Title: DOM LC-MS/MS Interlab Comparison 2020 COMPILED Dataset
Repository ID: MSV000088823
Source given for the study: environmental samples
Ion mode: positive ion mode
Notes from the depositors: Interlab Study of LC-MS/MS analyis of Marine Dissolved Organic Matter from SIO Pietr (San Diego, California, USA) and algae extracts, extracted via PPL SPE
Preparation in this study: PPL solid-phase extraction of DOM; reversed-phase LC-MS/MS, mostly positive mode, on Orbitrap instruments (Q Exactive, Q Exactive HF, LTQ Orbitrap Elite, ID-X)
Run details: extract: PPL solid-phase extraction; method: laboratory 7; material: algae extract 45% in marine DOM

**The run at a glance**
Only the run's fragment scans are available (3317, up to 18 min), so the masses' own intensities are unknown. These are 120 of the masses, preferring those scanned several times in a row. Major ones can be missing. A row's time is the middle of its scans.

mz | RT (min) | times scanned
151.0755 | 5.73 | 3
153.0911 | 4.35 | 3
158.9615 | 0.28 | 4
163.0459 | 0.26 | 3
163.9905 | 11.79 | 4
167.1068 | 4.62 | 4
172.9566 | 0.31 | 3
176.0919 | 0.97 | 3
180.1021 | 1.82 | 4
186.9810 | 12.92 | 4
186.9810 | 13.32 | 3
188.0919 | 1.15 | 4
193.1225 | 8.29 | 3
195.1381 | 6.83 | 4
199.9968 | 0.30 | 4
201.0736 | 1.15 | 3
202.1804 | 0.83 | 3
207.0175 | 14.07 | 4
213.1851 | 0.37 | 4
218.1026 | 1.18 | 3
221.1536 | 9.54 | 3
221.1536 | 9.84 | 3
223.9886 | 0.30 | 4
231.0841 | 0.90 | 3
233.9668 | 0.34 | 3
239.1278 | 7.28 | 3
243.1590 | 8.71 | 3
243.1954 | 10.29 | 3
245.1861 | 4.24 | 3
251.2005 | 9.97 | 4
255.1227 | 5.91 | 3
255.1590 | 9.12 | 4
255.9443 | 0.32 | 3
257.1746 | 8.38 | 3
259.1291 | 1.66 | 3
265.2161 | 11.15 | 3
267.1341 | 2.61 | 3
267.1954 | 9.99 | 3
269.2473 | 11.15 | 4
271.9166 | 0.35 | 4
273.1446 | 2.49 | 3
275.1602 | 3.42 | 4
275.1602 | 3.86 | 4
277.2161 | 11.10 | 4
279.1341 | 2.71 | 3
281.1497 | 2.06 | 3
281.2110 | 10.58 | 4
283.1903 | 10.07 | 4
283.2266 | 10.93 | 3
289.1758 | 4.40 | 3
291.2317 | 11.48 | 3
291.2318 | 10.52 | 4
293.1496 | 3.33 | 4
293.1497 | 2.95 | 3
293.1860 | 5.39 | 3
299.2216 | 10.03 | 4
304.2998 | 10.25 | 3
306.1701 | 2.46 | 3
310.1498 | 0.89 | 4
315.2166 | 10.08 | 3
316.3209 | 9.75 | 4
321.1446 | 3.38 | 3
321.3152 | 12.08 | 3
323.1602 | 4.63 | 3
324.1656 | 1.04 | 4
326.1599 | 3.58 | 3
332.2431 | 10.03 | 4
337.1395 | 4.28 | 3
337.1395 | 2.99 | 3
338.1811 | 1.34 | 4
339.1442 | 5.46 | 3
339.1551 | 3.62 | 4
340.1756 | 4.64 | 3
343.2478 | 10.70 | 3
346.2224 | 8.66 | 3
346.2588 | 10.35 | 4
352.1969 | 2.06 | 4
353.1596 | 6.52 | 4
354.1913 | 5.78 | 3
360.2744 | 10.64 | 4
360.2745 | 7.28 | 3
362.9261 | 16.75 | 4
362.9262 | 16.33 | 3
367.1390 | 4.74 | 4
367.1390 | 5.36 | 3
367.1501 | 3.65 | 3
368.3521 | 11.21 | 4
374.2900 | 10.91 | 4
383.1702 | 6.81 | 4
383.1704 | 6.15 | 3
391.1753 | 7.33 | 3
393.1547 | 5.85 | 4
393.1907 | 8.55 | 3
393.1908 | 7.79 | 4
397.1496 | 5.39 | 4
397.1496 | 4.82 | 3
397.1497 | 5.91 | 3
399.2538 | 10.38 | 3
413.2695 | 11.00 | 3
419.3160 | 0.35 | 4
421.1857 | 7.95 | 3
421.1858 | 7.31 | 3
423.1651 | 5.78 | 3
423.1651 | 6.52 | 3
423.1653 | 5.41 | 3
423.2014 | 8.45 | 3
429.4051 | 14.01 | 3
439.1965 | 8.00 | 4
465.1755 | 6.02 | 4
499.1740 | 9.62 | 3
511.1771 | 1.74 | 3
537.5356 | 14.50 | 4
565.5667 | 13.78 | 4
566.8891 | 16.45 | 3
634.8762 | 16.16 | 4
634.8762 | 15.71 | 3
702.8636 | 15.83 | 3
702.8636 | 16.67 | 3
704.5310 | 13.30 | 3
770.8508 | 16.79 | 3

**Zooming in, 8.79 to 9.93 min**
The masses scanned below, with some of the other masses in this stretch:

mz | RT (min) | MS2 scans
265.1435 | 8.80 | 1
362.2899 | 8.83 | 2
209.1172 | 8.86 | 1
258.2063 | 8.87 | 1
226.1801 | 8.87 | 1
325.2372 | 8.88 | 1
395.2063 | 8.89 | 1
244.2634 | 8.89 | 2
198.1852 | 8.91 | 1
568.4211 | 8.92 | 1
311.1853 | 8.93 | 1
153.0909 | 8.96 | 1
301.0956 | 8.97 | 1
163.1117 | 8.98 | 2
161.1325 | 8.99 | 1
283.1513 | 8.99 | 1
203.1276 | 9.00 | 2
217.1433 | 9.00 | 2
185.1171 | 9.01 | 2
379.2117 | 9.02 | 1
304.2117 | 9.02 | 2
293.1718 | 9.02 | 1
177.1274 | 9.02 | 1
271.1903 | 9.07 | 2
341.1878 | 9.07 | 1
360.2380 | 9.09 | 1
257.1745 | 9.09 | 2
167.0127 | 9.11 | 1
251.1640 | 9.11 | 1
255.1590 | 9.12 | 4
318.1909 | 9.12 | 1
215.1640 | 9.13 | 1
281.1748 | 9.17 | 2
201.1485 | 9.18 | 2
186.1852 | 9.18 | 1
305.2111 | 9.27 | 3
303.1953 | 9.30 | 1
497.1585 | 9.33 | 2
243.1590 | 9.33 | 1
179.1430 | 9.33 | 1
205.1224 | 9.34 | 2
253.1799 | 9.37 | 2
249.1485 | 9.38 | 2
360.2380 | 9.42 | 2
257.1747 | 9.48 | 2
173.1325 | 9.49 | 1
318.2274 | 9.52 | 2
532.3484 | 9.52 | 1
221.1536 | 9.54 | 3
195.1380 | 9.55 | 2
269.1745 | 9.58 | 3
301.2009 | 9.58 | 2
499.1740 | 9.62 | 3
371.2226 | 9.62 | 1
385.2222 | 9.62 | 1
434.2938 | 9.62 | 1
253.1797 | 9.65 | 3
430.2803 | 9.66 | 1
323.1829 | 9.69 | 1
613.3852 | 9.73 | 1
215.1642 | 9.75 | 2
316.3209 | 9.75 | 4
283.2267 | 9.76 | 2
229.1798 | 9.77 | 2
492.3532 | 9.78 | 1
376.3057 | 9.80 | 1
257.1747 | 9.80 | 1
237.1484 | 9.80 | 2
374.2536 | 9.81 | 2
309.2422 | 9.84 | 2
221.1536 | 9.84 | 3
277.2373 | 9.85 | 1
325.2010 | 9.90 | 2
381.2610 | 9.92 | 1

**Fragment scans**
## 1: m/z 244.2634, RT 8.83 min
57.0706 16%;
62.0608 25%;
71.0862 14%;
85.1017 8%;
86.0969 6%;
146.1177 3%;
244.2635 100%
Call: Assigned product ions: 86.0969 C5H12N+, 85.1017 C6H13+, 71.0862 C5H11+, 62.0608 C2H8NO+, 57.0706 C4H9+. Ion C15H34NO+, likely [M+H]+ of C15H33NO; structure open.
Chance of each structure for C15H33NO [M+H]+:
2-(tridecan-2-ylamino)ethanol, CCCCCCCCCCCC(C)NCCO, p=0.15
not listed, p=0.85

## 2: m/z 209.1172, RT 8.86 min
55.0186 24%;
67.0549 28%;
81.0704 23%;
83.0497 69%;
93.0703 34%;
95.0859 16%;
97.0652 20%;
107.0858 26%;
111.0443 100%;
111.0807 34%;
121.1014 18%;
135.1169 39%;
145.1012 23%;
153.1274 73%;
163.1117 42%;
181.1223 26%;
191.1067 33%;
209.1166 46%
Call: Assigned ions: 153.1274 C10H17O+, 111.0443 C6H7O2+. Composition C12H17O3+; not identified further.

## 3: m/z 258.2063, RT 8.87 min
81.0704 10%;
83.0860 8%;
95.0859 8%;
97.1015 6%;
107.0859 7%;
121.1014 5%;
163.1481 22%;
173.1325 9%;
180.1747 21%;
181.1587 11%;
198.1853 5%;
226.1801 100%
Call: Ion C14H28NO3+, likely [M+H]+ of C14H27NO3; structure open. Likely class: Fatty Acyls.
Chance of each structure for C14H27NO3 [M+H]+:
COC(=O)CCCCCCCCCCCC(N)=O (in silico), p=0.09
14-amino-14-oxotetradecanoic acid, NC(=O)CCCCCCCCCCCCC(=O)O (in silico), p=0.03
not listed, p=0.88

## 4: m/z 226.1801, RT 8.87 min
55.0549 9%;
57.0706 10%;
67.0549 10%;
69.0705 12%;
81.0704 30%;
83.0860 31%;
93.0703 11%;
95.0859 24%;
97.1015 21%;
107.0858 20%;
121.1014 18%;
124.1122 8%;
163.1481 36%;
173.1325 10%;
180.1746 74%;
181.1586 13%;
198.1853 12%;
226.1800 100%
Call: Fragment formulas: 180.1746 C12H22N+, 163.1481 C12H19+, 97.1015 C7H13+, 95.0859 C7H11+, 83.0860 C6H11+, 81.0704 C6H9+. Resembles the [M+H-H2O]+ spectrum of FA 13:1;O2 (m/z 227.1642); the precursor differs by +HN -O. 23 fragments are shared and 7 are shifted. That gives C13H24NO2+. Likely change: O replaced by NH (such as acid to amide). The scaffold is a hypothesis.

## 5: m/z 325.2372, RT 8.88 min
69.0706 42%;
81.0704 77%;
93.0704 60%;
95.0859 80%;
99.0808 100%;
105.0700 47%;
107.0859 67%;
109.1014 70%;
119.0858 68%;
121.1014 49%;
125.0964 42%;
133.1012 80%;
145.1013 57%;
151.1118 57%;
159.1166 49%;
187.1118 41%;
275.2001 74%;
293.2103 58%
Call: Composition C19H33O4+; not identified further.

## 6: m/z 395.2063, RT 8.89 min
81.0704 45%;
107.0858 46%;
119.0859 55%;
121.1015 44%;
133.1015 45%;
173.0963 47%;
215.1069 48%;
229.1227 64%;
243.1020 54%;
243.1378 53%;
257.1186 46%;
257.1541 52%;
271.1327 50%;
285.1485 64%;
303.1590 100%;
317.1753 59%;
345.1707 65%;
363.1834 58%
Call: Assigned product ions: 345.1707 C20H25O5+, 317.1753 C19H25O4+, 303.1590 C18H23O4+, 285.1485 C18H21O3+, 229.1227 C15H17O2+, 119.0859 C9H11+. Ion C21H31O7+, likely [M+H]+ of C21H30O7; structure open.

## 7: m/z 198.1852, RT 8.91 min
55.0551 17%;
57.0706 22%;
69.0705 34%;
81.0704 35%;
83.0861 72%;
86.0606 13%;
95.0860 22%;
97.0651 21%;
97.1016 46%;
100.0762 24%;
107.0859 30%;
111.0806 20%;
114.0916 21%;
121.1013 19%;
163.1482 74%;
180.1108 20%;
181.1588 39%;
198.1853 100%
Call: Fragment formulas: 181.1588 C12H21O+, 163.1482 C12H19+, 97.1016 C7H13+, 83.0861 C6H11+. Composition C12H24NO+; not identified further.

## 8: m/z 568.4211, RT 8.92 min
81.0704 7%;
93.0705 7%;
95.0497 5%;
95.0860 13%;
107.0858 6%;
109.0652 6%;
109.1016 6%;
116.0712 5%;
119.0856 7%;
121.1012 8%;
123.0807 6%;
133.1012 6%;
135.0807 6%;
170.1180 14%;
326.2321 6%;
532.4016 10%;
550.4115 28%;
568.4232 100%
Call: Fragment formulas: 550.4115 C32H56NO6+, 170.1180 C9H16NO2+. Composition C32H58NO7+; not identified further.

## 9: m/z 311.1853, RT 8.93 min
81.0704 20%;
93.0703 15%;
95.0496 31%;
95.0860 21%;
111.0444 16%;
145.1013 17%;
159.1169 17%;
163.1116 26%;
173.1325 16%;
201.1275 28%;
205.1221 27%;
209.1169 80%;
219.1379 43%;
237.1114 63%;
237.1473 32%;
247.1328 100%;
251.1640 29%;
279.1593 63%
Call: Composition C17H27O5+; not identified further.

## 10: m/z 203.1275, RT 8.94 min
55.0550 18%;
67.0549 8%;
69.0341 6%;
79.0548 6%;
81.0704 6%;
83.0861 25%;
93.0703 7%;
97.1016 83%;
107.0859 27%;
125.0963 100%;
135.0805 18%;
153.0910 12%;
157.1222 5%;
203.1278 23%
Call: Composition C10H19O4+; not identified further. Possibly formed in the source.

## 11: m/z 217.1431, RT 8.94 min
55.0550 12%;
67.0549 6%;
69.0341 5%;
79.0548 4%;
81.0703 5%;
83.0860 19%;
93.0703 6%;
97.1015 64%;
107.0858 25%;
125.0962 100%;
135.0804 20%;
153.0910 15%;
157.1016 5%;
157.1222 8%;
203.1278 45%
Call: [M+H]+ of C11H20O4, probably Dimethyl azelate, COC(=O)CCCCCCCC(=O)OC. Likely class: Fatty Acyls.
Chance of each structure for C11H20O4 [M+H]+:
Dimethyl azelate, COC(=O)CCCCCCCC(=O)OC, p=0.71
10-Methoxy-10-oxodecanoic acid, COC(=O)CCCCCCCCC(=O)O, p=0.04
not listed, p=0.25

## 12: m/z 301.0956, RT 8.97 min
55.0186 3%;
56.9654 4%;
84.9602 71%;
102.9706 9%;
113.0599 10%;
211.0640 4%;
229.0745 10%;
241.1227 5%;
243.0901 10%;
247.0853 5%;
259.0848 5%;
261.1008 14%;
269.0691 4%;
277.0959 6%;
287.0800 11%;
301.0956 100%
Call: Probably not a sample metabolite as such: calcium adduct ion, CaC12H21O6+.

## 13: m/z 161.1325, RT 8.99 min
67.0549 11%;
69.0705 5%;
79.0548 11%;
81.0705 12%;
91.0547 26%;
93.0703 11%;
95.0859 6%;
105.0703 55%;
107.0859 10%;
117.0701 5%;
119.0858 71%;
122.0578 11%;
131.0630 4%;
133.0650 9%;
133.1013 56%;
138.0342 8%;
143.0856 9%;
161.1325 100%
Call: Composition C12H17+; not identified further.

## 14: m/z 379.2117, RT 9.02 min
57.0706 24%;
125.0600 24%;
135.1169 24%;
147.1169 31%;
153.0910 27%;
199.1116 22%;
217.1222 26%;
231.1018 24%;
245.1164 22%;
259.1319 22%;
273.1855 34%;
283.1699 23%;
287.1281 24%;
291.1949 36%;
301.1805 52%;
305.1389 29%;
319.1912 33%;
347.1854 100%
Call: Losses from the precursor: CH4O to 347.1854, C2H4O2 to 319.1912. Ion C21H31O6+, likely [M+H]+ of C21H30O6; structure open.

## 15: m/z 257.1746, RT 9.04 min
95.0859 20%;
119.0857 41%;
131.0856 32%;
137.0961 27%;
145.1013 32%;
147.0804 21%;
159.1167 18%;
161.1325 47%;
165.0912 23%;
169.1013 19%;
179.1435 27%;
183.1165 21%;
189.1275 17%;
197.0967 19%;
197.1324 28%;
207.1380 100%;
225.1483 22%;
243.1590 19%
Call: Losses from the precursor: CH4O to 225.1483. Assigned ions: 207.1380 C13H19O2+, 161.1325 C12H17+. Ion C14H25O4+, likely [M+H]+ of C14H24O4; structure open.

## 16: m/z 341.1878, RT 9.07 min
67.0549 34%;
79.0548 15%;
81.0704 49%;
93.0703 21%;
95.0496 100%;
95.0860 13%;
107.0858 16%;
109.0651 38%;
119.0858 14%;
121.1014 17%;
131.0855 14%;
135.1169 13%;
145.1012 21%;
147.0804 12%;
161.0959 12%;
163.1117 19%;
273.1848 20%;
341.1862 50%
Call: Ranked ion formulas (unconfirmed): C18H30O4P+, score 0.56. If right, neutral C18H29O4P, [M+H]+. Under C18H30O4P+: fragments: 109.0651 C7H9O+, 95.0496 C6H7O+, 81.0704 C6H9+, 67.0549 C5H7+.

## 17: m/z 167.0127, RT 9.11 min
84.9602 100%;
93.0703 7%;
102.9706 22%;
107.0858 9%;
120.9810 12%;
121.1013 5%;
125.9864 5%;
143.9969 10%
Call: Likely inorganic or metal-containing ion.

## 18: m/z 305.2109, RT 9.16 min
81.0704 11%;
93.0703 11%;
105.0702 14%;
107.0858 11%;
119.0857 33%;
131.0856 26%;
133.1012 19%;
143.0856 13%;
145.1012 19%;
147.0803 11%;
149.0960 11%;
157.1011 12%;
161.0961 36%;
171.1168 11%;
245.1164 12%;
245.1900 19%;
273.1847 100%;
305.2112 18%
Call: Losses from the precursor: CH4O to 273.1847, C2H4O2 to 245.1900. Composition C19H29O3+; not identified further.
Chance of each structure for C19H28O3 [M+H]+:
CCC=CC=C1C(=O)C=CC1CCCCCCCC(=O)OC, p=0.21
not listed, p=0.79

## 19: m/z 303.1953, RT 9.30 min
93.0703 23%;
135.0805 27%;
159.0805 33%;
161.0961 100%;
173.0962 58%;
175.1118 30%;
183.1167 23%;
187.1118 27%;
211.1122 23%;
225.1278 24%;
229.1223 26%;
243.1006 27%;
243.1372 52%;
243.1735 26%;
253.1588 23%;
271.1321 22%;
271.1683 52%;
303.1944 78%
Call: Fragments with one fitting formula: 173.0962 C12H13O+, 161.0961 C11H13O+, 159.0805 C11H11O+, 135.0805 C9H11O+, 93.0703 C7H9+.

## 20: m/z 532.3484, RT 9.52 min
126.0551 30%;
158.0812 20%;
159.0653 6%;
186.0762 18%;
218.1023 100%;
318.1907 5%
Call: Ranked ion formulas (unconfirmed): C27H50NO9+, score 0.79. Under C27H50NO9+: assigned product ions: 218.1023 C9H16NO5+, 186.0762 C8H12NO4+, 159.0653 C7H11O4+, 158.0812 C7H12NO3+.

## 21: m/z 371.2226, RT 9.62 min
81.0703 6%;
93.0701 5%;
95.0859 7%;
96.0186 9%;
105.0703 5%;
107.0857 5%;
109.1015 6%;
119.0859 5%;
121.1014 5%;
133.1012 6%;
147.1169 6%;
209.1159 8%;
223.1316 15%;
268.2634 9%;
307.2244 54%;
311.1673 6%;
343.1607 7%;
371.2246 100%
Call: Peaks explained: 133.1012 C10H13+, 109.1015 C8H13+, 95.0859 C7H11+, 81.0703 C6H9+. Best ion formula, uncertain: C23H31O4+.

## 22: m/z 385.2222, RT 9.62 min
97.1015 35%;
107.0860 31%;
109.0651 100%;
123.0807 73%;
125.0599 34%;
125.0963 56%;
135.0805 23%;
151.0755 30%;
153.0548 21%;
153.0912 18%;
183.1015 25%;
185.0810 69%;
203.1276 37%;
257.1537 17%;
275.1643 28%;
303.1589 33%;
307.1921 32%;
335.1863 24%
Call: Ion C20H33O7+, likely [M+H]+ of C20H32O7; structure open.

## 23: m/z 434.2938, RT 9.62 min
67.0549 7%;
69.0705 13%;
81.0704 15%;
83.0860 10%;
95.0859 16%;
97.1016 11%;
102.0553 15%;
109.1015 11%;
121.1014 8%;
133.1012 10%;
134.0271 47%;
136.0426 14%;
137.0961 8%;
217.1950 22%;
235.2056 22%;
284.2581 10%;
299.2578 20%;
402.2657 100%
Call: Assigned product ions: 235.2056 C16H27O+, 217.1950 C16H25+, 134.0271 C4H8NO2S+, 95.0859 C7H11+. Ion C22H44NO5S+, likely [M+H]+ of C22H43NO5S; structure open. Likely class: Carboxylic acids and derivatives.

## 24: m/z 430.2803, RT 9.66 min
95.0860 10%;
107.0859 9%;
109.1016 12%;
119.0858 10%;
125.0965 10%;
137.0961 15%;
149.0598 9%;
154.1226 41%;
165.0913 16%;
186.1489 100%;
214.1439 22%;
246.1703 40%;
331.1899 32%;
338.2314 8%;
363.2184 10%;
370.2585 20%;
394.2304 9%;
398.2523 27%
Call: Ion C22H40NO7+, likely [M+H]+ of C22H39NO7; structure open.

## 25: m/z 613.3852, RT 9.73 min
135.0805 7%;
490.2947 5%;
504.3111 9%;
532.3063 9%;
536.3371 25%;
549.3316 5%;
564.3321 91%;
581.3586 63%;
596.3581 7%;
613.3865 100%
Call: Fragments with one fitting formula: 135.0805 C9H11O+. Ranked ion formulas (unconfirmed): C35H53N2O7+, score 0.66.

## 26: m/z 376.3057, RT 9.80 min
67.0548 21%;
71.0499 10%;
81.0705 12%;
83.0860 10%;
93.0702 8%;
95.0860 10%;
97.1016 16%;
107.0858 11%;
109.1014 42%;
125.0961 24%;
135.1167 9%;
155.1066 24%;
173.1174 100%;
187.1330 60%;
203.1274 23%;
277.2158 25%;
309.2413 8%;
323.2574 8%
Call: Ion C20H42NO5+, likely [M+NH4]+ of C20H38O5; structure open. Likely class: Fatty Acyls.

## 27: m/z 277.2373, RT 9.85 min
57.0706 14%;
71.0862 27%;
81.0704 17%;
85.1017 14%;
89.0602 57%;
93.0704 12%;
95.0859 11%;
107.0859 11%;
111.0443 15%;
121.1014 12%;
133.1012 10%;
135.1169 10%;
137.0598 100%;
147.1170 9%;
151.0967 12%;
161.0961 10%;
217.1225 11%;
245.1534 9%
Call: Peaks explained: 151.0967 C6H15O4+, 121.1014 C9H13+, 85.1017 C6H13+, 81.0704 C6H9+, 71.0862 C5H11+, 57.0706 C4H9+. Ion C15H33O4+, likely [M+H]+ of C15H32O4; structure open.
Chance of each structure for C15H32O4 [M+H]+:
2-[2-(2-nonoxyethoxy)ethoxy]ethanol, CCCCCCCCCOCCOCCOCCO, p=0.44
not listed, p=0.56

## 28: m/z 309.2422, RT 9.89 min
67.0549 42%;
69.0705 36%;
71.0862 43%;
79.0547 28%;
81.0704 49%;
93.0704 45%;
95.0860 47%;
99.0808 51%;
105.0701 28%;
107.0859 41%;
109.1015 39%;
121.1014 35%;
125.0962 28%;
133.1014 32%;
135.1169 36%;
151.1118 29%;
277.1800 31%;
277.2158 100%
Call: Losses from the precursor: CH4O to 277.2158. Composition C19H33O3+; not identified further. Likely class: Fatty Acyls.

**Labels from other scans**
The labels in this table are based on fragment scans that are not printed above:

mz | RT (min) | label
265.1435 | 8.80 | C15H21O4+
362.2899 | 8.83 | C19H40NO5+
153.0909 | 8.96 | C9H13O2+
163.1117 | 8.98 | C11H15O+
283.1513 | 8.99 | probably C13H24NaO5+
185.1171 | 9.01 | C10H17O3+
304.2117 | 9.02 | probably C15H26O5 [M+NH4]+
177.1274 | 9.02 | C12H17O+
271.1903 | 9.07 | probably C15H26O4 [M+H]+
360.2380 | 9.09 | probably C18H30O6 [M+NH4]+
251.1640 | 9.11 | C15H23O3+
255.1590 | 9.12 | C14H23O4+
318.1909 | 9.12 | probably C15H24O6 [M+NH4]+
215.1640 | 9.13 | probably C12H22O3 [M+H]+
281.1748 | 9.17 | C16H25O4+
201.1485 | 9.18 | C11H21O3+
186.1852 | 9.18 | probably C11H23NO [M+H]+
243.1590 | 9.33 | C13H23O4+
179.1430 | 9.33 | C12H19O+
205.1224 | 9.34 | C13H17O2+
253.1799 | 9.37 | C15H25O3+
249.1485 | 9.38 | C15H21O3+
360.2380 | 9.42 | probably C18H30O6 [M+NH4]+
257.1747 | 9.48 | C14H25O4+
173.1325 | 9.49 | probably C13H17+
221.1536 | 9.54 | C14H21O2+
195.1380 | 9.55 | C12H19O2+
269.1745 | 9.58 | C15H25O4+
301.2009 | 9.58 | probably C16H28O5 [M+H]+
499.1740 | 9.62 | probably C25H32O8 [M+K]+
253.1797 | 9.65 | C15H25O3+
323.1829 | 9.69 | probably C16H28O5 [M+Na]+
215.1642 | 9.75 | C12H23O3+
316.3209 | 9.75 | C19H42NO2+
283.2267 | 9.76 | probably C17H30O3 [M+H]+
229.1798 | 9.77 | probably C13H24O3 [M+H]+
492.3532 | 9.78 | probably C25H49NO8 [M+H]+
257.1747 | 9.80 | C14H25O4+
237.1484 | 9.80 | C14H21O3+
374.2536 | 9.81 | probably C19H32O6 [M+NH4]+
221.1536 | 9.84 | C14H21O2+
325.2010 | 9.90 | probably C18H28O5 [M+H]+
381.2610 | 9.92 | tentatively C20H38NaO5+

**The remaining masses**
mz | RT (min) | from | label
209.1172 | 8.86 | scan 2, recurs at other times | C12H17O3+ (perhaps background, or a peak's tail)
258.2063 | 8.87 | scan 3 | probably C14H27NO3 [M+H]+
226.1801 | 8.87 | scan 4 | C13H24NO2+
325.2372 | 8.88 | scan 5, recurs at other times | C19H33O4+ (perhaps background, or a peak's tail)
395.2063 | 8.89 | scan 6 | probably C21H30O7 [M+H]+
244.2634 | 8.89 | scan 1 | probably C15H33NO [M+H]+
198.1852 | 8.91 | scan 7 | C12H24NO+
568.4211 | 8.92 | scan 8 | C32H58NO7+
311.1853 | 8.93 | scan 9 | C17H27O5+
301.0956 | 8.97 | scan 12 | probably a calcium adduct ion
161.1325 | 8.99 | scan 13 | C12H17+
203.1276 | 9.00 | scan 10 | C10H19O4+
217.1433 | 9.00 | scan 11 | likely Dimethyl azelate, C11H20O4 [M+H]+
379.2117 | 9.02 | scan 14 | probably C21H30O6 [M+H]+
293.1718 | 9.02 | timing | probably [M+Na]+ of the molecule that gives 271.1903 (C15H26O4)
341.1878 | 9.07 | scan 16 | unknown
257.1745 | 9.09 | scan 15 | probably C14H24O4 [M+H]+
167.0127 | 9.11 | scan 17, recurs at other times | probably an inorganic or metal-containing ion (perhaps background, or a peak's tail)
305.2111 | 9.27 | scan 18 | C19H29O3+
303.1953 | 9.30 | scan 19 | unknown
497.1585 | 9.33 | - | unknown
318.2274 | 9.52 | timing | probably [M+NH4]+ of the molecule that gives 301.2009 (C16H28O5)
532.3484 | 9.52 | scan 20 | unknown
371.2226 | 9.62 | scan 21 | tentatively C23H31O4+
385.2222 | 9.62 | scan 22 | probably C20H32O7 [M+H]+
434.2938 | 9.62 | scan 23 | probably C22H43NO5S [M+H]+
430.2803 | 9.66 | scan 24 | probably C22H39NO7 [M+H]+
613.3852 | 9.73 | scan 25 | unknown
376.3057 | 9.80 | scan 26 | probably C20H38O5 [M+NH4]+
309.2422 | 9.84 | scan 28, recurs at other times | C19H33O3+ (perhaps background, or a peak's tail)
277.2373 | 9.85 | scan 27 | probably C15H32O4 [M+H]+

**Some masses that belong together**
- At 9.07 min, 2 masses probably come from one molecule, C15H26O4: 271.1903 [M+H]+ and 293.1718 [M+Na]+.
- At 9.58 min, 2 masses probably come from one molecule, C16H28O5: 301.2009 [M+H]+ and 318.2274 [M+NH4]+.